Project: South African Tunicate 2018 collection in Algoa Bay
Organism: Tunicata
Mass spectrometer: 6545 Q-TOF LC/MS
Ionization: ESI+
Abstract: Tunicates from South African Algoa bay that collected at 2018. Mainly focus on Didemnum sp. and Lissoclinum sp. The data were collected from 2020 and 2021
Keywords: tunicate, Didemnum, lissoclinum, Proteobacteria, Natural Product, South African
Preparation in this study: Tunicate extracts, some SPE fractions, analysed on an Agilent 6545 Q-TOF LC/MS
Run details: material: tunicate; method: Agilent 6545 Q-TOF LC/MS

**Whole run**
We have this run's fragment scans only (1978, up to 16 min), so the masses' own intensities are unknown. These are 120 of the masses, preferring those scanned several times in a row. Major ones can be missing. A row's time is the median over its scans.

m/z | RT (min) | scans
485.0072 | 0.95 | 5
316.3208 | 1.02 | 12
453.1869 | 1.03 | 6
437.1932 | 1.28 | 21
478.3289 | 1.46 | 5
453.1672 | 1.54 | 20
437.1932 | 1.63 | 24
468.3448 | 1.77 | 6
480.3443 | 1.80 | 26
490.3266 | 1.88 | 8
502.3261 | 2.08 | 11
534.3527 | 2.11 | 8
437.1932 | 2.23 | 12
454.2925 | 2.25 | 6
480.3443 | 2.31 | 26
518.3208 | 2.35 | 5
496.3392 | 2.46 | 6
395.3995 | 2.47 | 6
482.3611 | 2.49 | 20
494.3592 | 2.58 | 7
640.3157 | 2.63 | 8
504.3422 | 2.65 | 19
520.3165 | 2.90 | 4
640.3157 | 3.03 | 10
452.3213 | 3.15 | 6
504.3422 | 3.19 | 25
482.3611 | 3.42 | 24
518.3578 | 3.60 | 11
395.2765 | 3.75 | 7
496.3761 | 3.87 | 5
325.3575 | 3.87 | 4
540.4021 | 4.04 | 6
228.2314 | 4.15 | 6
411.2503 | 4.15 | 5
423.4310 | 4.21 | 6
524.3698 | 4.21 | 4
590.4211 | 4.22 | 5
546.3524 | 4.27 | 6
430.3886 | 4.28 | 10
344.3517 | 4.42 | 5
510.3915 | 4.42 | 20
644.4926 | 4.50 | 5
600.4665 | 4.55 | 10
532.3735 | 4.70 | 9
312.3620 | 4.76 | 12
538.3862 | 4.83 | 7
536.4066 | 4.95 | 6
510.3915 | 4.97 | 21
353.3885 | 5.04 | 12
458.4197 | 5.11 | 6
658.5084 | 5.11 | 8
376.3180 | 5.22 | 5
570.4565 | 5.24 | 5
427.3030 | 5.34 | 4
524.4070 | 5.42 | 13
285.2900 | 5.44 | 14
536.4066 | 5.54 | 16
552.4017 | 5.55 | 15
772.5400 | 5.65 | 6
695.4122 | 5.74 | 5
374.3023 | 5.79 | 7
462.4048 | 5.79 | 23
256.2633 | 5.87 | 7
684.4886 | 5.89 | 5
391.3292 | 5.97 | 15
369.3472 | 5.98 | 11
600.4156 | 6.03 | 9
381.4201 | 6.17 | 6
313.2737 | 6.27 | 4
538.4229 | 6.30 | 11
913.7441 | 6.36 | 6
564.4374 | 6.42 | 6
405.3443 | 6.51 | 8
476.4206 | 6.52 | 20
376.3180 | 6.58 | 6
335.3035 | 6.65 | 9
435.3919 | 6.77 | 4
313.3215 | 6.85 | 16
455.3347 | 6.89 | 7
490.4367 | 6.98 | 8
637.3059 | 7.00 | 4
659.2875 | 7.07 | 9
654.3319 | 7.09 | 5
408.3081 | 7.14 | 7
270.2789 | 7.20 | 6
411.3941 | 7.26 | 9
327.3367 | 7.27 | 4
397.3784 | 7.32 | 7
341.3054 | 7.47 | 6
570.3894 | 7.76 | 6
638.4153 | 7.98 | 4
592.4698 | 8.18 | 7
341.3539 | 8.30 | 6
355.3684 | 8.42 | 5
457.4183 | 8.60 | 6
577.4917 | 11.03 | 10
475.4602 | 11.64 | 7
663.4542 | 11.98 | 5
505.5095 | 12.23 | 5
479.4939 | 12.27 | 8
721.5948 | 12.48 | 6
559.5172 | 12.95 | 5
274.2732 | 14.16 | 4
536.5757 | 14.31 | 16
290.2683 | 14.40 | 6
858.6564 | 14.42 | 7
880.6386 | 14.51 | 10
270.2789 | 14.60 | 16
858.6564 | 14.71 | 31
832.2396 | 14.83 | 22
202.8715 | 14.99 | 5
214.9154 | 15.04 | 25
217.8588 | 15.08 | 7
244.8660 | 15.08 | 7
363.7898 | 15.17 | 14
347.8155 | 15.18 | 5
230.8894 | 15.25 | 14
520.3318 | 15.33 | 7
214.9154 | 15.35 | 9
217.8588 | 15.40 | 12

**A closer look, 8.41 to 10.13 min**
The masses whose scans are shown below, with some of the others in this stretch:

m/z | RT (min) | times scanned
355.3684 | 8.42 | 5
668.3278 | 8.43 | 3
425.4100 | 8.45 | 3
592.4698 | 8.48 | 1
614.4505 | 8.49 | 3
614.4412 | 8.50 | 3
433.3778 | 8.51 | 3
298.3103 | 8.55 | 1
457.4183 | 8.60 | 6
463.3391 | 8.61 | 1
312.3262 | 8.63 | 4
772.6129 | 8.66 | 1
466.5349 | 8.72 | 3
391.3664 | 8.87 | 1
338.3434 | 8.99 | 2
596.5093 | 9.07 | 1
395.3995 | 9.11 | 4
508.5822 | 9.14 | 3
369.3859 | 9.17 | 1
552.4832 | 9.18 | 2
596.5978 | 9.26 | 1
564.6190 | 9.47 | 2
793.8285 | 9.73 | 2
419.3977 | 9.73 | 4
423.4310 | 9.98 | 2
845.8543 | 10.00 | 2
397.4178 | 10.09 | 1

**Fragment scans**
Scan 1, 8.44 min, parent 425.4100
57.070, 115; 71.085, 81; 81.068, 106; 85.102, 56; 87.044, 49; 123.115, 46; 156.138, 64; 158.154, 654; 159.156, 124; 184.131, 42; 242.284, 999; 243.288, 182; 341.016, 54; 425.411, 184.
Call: Best ion formula, uncertain: C26H53N2O2+.

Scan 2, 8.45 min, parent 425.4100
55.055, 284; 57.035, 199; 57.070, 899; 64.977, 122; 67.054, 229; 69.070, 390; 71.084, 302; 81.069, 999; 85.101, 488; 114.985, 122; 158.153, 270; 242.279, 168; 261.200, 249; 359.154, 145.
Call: Best ion formula, uncertain: C26H53N2O2+. A better scan would help confirm this. Confidence 0.81.
Peaks: 158.153 C9H20NO+; 85.101 C6H13+; 81.069 C6H9+; 69.070 C5H9+; 67.054 C5H7+; 57.070 C4H9+; 55.055 C4H7+

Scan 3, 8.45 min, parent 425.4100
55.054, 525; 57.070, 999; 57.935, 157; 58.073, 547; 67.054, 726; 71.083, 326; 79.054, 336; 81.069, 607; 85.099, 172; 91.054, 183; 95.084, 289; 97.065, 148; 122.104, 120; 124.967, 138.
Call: Best ion formula, uncertain: C26H53N2O2+. A better scan would help confirm this. Confidence 0.81.
Peaks: 91.054 C7H7+; 81.069 C6H9+; 79.054 C6H7+; 67.054 C5H7+; 57.070 C4H9+; 55.054 C4H7+

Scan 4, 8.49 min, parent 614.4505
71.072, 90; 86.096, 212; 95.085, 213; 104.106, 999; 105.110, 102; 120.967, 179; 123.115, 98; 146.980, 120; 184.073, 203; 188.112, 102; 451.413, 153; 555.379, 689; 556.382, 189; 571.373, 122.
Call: Likely the lipid LPC O-24:1 (C32H66NO6P, [M+Na]+). Confidence 0.79.
Peaks: 451.413 C29H55O3+; 104.106 C5H14NO+; 95.085 C7H11+; 86.096 C5H12N+

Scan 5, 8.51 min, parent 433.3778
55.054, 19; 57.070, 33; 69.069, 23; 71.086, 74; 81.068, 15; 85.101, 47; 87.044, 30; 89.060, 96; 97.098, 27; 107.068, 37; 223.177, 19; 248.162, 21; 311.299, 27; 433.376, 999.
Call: Best ion formula, uncertain: C27H49N2O2+. Confidence 0.58.
Peaks: 433.376 C27H49N2O2+ precursor; 87.044 C4H7O2+; 85.101 C6H13+; 71.086 C5H11+; 69.069 C5H9+; 57.070 C4H9+; 55.054 C4H7+

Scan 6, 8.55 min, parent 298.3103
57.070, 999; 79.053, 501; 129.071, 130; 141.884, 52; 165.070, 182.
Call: The ion is C19H40NO+. Confidence 1.00.
Peaks: 79.053 C6H7+; 57.070 C4H9+

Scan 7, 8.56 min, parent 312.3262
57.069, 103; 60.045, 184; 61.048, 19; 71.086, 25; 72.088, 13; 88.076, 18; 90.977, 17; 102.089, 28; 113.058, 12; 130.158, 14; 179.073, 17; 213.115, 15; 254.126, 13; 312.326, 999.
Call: The ion is C20H42NO+. Confidence 0.94.
Peaks: 312.326 C20H42NO+ precursor; 130.158 C8H20N+; 88.076 C4H10NO+; 71.086 C5H11+; 60.045 C2H6NO+; 57.069 C4H9+
Candidates for C20H41NO [M+H]+, with the chance of each: N-octadecylacetamide, CCCCCCCCCCCCCCCCCCNC(C)=O (17%); not listed (83%)

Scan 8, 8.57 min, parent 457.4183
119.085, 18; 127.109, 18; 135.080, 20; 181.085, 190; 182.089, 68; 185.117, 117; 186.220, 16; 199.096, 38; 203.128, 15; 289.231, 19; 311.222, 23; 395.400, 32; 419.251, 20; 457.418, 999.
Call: By mass alone: 135.080 C9H11O+, 119.085 C9H11+.

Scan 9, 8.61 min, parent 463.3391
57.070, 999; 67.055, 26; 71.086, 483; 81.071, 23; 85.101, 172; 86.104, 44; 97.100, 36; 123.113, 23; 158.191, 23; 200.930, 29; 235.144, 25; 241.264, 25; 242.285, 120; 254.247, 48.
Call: C26H48NaO5+; most likely C26H48O5 as [M+Na]+. No structure assigned. This ion alone may not settle the call. Confidence 0.87.
Peaks: 85.101 C6H13+; 71.086 C5H11+; 57.070 C4H9+

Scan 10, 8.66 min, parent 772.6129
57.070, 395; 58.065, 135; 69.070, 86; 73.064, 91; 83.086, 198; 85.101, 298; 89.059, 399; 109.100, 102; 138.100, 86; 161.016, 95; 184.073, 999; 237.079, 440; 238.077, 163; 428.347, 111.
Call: By mass alone: 109.100 C8H13+, 89.059 C4H9O2+, 85.101 C6H13+, 83.086 C6H11+, 73.064 C4H9O+, 69.070 C5H9+, 58.065 C3H8N+, 57.070 C4H9+.

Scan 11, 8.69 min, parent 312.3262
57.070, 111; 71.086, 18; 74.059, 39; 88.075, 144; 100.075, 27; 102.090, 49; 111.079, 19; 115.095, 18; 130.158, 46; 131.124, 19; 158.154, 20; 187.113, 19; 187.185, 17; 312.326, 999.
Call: C20H42NO+; most likely C20H41NO as [M+H]+. No structure assigned. Confidence 0.95.
Peaks: 312.326 C20H42NO+ precursor; 158.154 C9H20NO+; 130.158 C8H20N+; 102.090 C5H12NO+; 100.075 C5H10NO+; 88.075 C4H10NO+; 71.086 C5H11+; 57.070 C4H9+

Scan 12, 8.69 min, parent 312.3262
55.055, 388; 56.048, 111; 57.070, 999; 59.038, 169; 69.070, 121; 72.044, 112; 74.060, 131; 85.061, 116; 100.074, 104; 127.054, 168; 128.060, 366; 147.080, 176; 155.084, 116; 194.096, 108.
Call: C20H42NO+; most likely C20H41NO as [M+H]+. No structure assigned. Confidence 0.91.
Peaks: 74.060 C3H8NO+; 72.044 C3H6NO+; 69.070 C5H9+; 57.070 C4H9+; 55.055 C4H7+
Candidates for C20H41NO [M+H]+, with the chance of each: Icosanamide, CCCCCCCCCCCCCCCCCCCC(N)=O (29%); not listed (71%)

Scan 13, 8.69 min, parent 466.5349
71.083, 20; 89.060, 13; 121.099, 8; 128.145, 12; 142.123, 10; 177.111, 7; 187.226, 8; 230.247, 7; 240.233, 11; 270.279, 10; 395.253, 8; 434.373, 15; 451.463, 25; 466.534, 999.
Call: The ion is C32H68N+. A better scan would help confirm this.

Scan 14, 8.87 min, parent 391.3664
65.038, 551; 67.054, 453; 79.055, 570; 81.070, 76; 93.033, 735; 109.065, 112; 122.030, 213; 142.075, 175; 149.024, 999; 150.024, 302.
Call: Best ion formula, uncertain: C23H48N2NaO+. This ion alone may not settle the call.

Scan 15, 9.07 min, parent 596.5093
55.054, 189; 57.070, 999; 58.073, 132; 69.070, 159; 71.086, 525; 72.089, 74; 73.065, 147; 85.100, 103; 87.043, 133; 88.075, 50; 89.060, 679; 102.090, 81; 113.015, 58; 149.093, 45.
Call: C32H70NO8+; most likely C32H66O8 as [M+NH4]+. No structure assigned. Confidence 0.91. Likely class: Organooxygen compounds.
Peaks: 87.043 C4H7O2+; 85.100 C6H13+; 73.065 C4H9O+; 71.086 C5H11+; 69.070 C5H9+; 57.070 C4H9+; 55.054 C4H7+
Candidates for C32H66O8 [M+NH4]+, with the chance of each: CCCCCCCCCCCCCCCCCCOCCOCCOCCOCCOCCOCCOCCO (9%); CCCCCCCCCCCCCCOCCOCCOCCOCCOCCOCCOCCOCCCC (in silico) (3%); not listed (88%)

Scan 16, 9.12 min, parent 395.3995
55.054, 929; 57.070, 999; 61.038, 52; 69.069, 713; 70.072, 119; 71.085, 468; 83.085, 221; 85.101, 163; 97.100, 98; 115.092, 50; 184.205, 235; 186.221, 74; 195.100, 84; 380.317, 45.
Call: Best ion formula, uncertain: C25H51N2O+. Confidence 0.70.
Peaks: 186.221 C12H28N+; 184.205 C12H26N+; 97.100 C7H13+; 85.101 C6H13+; 83.085 C6H11+; 71.085 C5H11+; 69.069 C5H9+; 57.070 C4H9+; 55.054 C4H7+

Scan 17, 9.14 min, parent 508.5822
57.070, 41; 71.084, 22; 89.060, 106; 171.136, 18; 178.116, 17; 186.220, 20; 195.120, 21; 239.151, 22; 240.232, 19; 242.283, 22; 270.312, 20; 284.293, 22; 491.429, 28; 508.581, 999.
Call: Best ion formula, uncertain: C35H74N+. A better scan would help confirm this.

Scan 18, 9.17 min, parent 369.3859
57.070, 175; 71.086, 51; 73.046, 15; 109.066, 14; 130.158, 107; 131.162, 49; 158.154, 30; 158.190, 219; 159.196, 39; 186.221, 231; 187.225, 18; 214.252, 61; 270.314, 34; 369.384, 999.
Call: C23H49N2O+; most likely C23H48N2O as [M+H]+. No structure assigned. Confidence 0.91. Likely class: Organic carbonic acids and derivatives.
Peaks: 369.384 C23H49N2O+ precursor; 270.314 C18H40N+; 214.252 C14H32N+; 186.221 C12H28N+; 158.190 C10H24N+; 158.154 C9H20NO+; 130.158 C8H20N+; 71.086 C5H11+; 57.070 C4H9+
Candidates for C23H48N2O [M+H]+, with the chance of each: 1-decyl-3-dodecylurea, CCCCCCCCCCCCNC(=O)NCCCCCCCCCC (26%); 1-octyl-3-tetradecylurea, CCCCCCCCCCCCCCNC(=O)NCCCCCCCC (9%); not listed (65%)

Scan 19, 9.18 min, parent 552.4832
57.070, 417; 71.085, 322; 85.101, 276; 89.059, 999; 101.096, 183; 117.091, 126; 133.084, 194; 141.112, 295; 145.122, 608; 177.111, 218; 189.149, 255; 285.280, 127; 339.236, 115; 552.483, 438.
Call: C30H66NO7+; most likely C30H62O7 as [M+NH4]+. No structure assigned. Confidence 0.92. Likely class: Organooxygen compounds.
Peaks: 552.483 C30H66NO7+ precursor; 339.236 C16H35O7+; 189.149 C10H21O3+; 145.122 C8H17O2+; 117.091 C6H13O2+; 101.096 C6H13O+; 85.101 C6H13+; 71.085 C5H11+; 57.070 C4H9+
Candidates for C30H62O7 [M+NH4]+, with the chance of each: CCCCCCCCCCCCCCCCCCOCCOCCOCCOCCOCCOCCO (15%); CCCCCCCCCCCCCCOCCOCCOCCOCCOCCOCCOCCCC (in silico) (15%); not listed (70%)

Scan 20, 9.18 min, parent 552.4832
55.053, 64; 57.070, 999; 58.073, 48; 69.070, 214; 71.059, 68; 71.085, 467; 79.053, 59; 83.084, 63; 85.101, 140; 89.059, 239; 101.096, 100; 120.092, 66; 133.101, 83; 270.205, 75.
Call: Best ion formula, uncertain: C30H66NO7+. Confidence 0.58.
Peaks: 270.205 C15H28NO3+; 133.101 C10H13+; 101.096 C6H13O+; 85.101 C6H13+; 83.084 C6H11+; 71.085 C5H11+; 69.070 C5H9+; 57.070 C4H9+; 55.053 C4H7+
Candidates for C30H62O7 [M+NH4]+, with the chance of each: CCCCCCCCCCCCCCCCCCOCCOCCOCCOCCOCCOCCO (38%); not listed (62%)

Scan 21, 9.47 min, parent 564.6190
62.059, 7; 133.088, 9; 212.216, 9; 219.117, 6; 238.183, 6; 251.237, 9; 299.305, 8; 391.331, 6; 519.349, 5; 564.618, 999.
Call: Best ion formula, uncertain: C37H78N3+. A better scan would help confirm this.

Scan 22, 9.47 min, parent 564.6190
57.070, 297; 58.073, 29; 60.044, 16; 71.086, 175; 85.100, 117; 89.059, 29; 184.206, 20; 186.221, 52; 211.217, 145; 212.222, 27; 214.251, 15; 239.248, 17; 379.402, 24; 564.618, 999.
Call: C37H78N3+; most likely C37H77N3 as [M+H]+. No structure assigned. Confidence 0.71. Likely class: Organonitrogen compounds.
Peaks: 564.618 C37H78N3+ precursor; 379.402 C25H51N2+; 211.217 C13H27N2+; 186.221 C12H28N+; 184.206 C12H26N+; 85.100 C6H13+; 71.086 C5H11+; 57.070 C4H9+
Candidates for C37H77N3 [M+H]+, with the chance of each: CCCCCCCCCCCCN=C(NCCCCCCCCCCCC)NCCCCCCCCCCCC (in silico) (9%); CCCCCCCCCCCCN=C(N)N(CCCCCCCCCCCC)CCCCCCCCCCCC (in silico) (5%); not listed (86%)

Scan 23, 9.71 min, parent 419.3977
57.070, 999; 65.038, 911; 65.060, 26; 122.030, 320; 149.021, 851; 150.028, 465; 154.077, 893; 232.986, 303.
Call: Formula candidates: C27H51N2O+ 0.28. By mass alone: 65.038 C5H5+, 57.070 C4H9+.

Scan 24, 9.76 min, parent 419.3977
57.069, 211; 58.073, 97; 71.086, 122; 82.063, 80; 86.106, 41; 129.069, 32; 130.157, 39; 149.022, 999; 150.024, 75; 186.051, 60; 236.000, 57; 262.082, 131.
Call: By mass alone: 71.086 C5H11+, 57.069 C4H9+.

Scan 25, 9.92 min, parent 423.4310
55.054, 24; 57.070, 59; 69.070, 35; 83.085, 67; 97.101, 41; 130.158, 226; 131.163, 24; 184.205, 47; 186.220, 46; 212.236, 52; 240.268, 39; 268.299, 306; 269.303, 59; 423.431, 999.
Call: C27H55N2O+; most likely C27H54N2O as [M+H]+. No structure assigned. Confidence 0.96.
Peaks: 423.431 C27H55N2O+ precursor; 268.299 C18H38N+; 240.268 C16H34N+; 212.236 C14H30N+; 186.220 C12H28N+; 184.205 C12H26N+; 130.158 C8H20N+; 97.101 C7H13+; 83.085 C6H11+; 69.070 C5H9+; 57.070 C4H9+; 55.054 C4H7+
Candidates for C27H54N2O [M+H]+, with the chance of each: CCCCCCCCC=CCCCCCCCCNC(=O)NCCCCCCCC (in silico) (22%); not listed (78%)

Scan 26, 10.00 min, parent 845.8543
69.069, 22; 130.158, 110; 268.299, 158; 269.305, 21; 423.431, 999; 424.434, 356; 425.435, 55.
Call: Elutes with scan 25, and together they fit one molecule, C27H54N2O, as [M+H]+ there and [2M+H]+ here. So this ion is probably C54H109N4O2+.
Peaks: 423.431 C27H55N2O+; 268.299 C18H38N+; 130.158 C8H20N+

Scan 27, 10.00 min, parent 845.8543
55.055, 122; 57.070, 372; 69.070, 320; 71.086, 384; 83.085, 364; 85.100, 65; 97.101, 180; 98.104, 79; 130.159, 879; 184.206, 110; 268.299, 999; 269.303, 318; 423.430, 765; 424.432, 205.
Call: Comes out with scan 25, and the two masses fit one molecule, C27H54N2O, as [M+H]+ there and [2M+H]+ here. So this ion is probably C54H109N4O2+.
Peaks: 423.430 C27H55N2O+; 268.299 C18H38N+; 184.206 C12H26N+; 130.159 C8H20N+; 97.101 C7H13+; 85.100 C6H13+; 83.085 C6H11+; 71.086 C5H11+; 69.070 C5H9+; 57.070 C4H9+; 55.055 C4H7+

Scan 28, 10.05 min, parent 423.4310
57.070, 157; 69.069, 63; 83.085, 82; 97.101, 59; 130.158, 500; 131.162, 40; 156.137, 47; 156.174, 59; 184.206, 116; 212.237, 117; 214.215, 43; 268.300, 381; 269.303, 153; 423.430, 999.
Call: C27H55N2O+; most likely C27H54N2O as [M+H]+. No structure assigned. Confidence 0.95.
Peaks: 423.430 C27H55N2O+ precursor; 268.300 C18H38N+; 214.215 C13H28NO+; 212.237 C14H30N+; 184.206 C12H26N+; 156.174 C10H22N+; 156.137 C9H18NO+; 130.158 C8H20N+; 97.101 C7H13+; 83.085 C6H11+; 69.069 C5H9+; 57.070 C4H9+
Candidates for C27H54N2O [M+H]+, with the chance of each: CCCCCCCCC=CCCCCCCCCNC(=O)NCCCCCCCC (in silico) (22%); not listed (78%)

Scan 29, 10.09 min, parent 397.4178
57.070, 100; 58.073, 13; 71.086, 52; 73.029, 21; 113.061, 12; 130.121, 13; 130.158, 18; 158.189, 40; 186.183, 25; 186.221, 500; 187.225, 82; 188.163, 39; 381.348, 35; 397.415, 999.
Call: By mass alone: 158.189 C10H24N+, 71.086 C5H11+, 57.070 C4H9+.

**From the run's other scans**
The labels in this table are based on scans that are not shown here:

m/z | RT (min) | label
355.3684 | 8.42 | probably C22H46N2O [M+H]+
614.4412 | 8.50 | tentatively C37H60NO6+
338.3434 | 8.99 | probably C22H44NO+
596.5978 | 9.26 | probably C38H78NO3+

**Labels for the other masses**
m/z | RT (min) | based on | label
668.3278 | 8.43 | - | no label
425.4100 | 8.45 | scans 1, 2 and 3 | tentatively C26H53N2O2+
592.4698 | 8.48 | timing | probably [M+H]+ of the molecule that gives 614.4505 (likely LPC O-24:1)
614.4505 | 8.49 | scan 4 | likely LPC O-24:1, C32H66NO6P [M+Na]+
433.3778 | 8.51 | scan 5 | tentatively C27H49N2O2+
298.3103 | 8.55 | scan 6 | C19H40NO+
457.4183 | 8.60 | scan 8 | no label
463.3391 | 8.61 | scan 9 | probably C26H48O5 [M+Na]+
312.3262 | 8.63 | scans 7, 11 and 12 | probably C20H41NO [M+H]+
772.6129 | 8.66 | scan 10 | no label
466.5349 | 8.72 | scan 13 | probably C32H68N+
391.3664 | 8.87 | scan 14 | tentatively C23H48N2NaO+
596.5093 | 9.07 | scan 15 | probably C32H66O8 [M+NH4]+
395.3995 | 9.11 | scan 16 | tentatively C25H51N2O+
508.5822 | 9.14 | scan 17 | tentatively C35H74N+
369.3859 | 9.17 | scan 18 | probably C23H48N2O [M+H]+
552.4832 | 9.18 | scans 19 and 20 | probably C30H62O7 [M+NH4]+
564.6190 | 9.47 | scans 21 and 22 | probably C37H77N3 [M+H]+
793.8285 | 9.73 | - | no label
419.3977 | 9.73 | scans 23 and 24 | no label
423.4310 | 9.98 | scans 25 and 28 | probably C27H54N2O [M+H]+
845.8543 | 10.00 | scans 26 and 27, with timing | probably [2M+H]+ of the molecule that gives 423.4310 (C27H54N2O)
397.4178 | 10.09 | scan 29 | no label

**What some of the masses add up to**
- At 8.49 min, 2 masses probably come from one molecule, likely LPC O-24:1 (C32H66NO6P): 614.4505 [M+Na]+ and 592.4698 [M+H]+.
- At 9.98 min, 2 masses probably come from one molecule, C27H54N2O: 423.4310 [M+H]+ and 845.8543 [2M+H]+.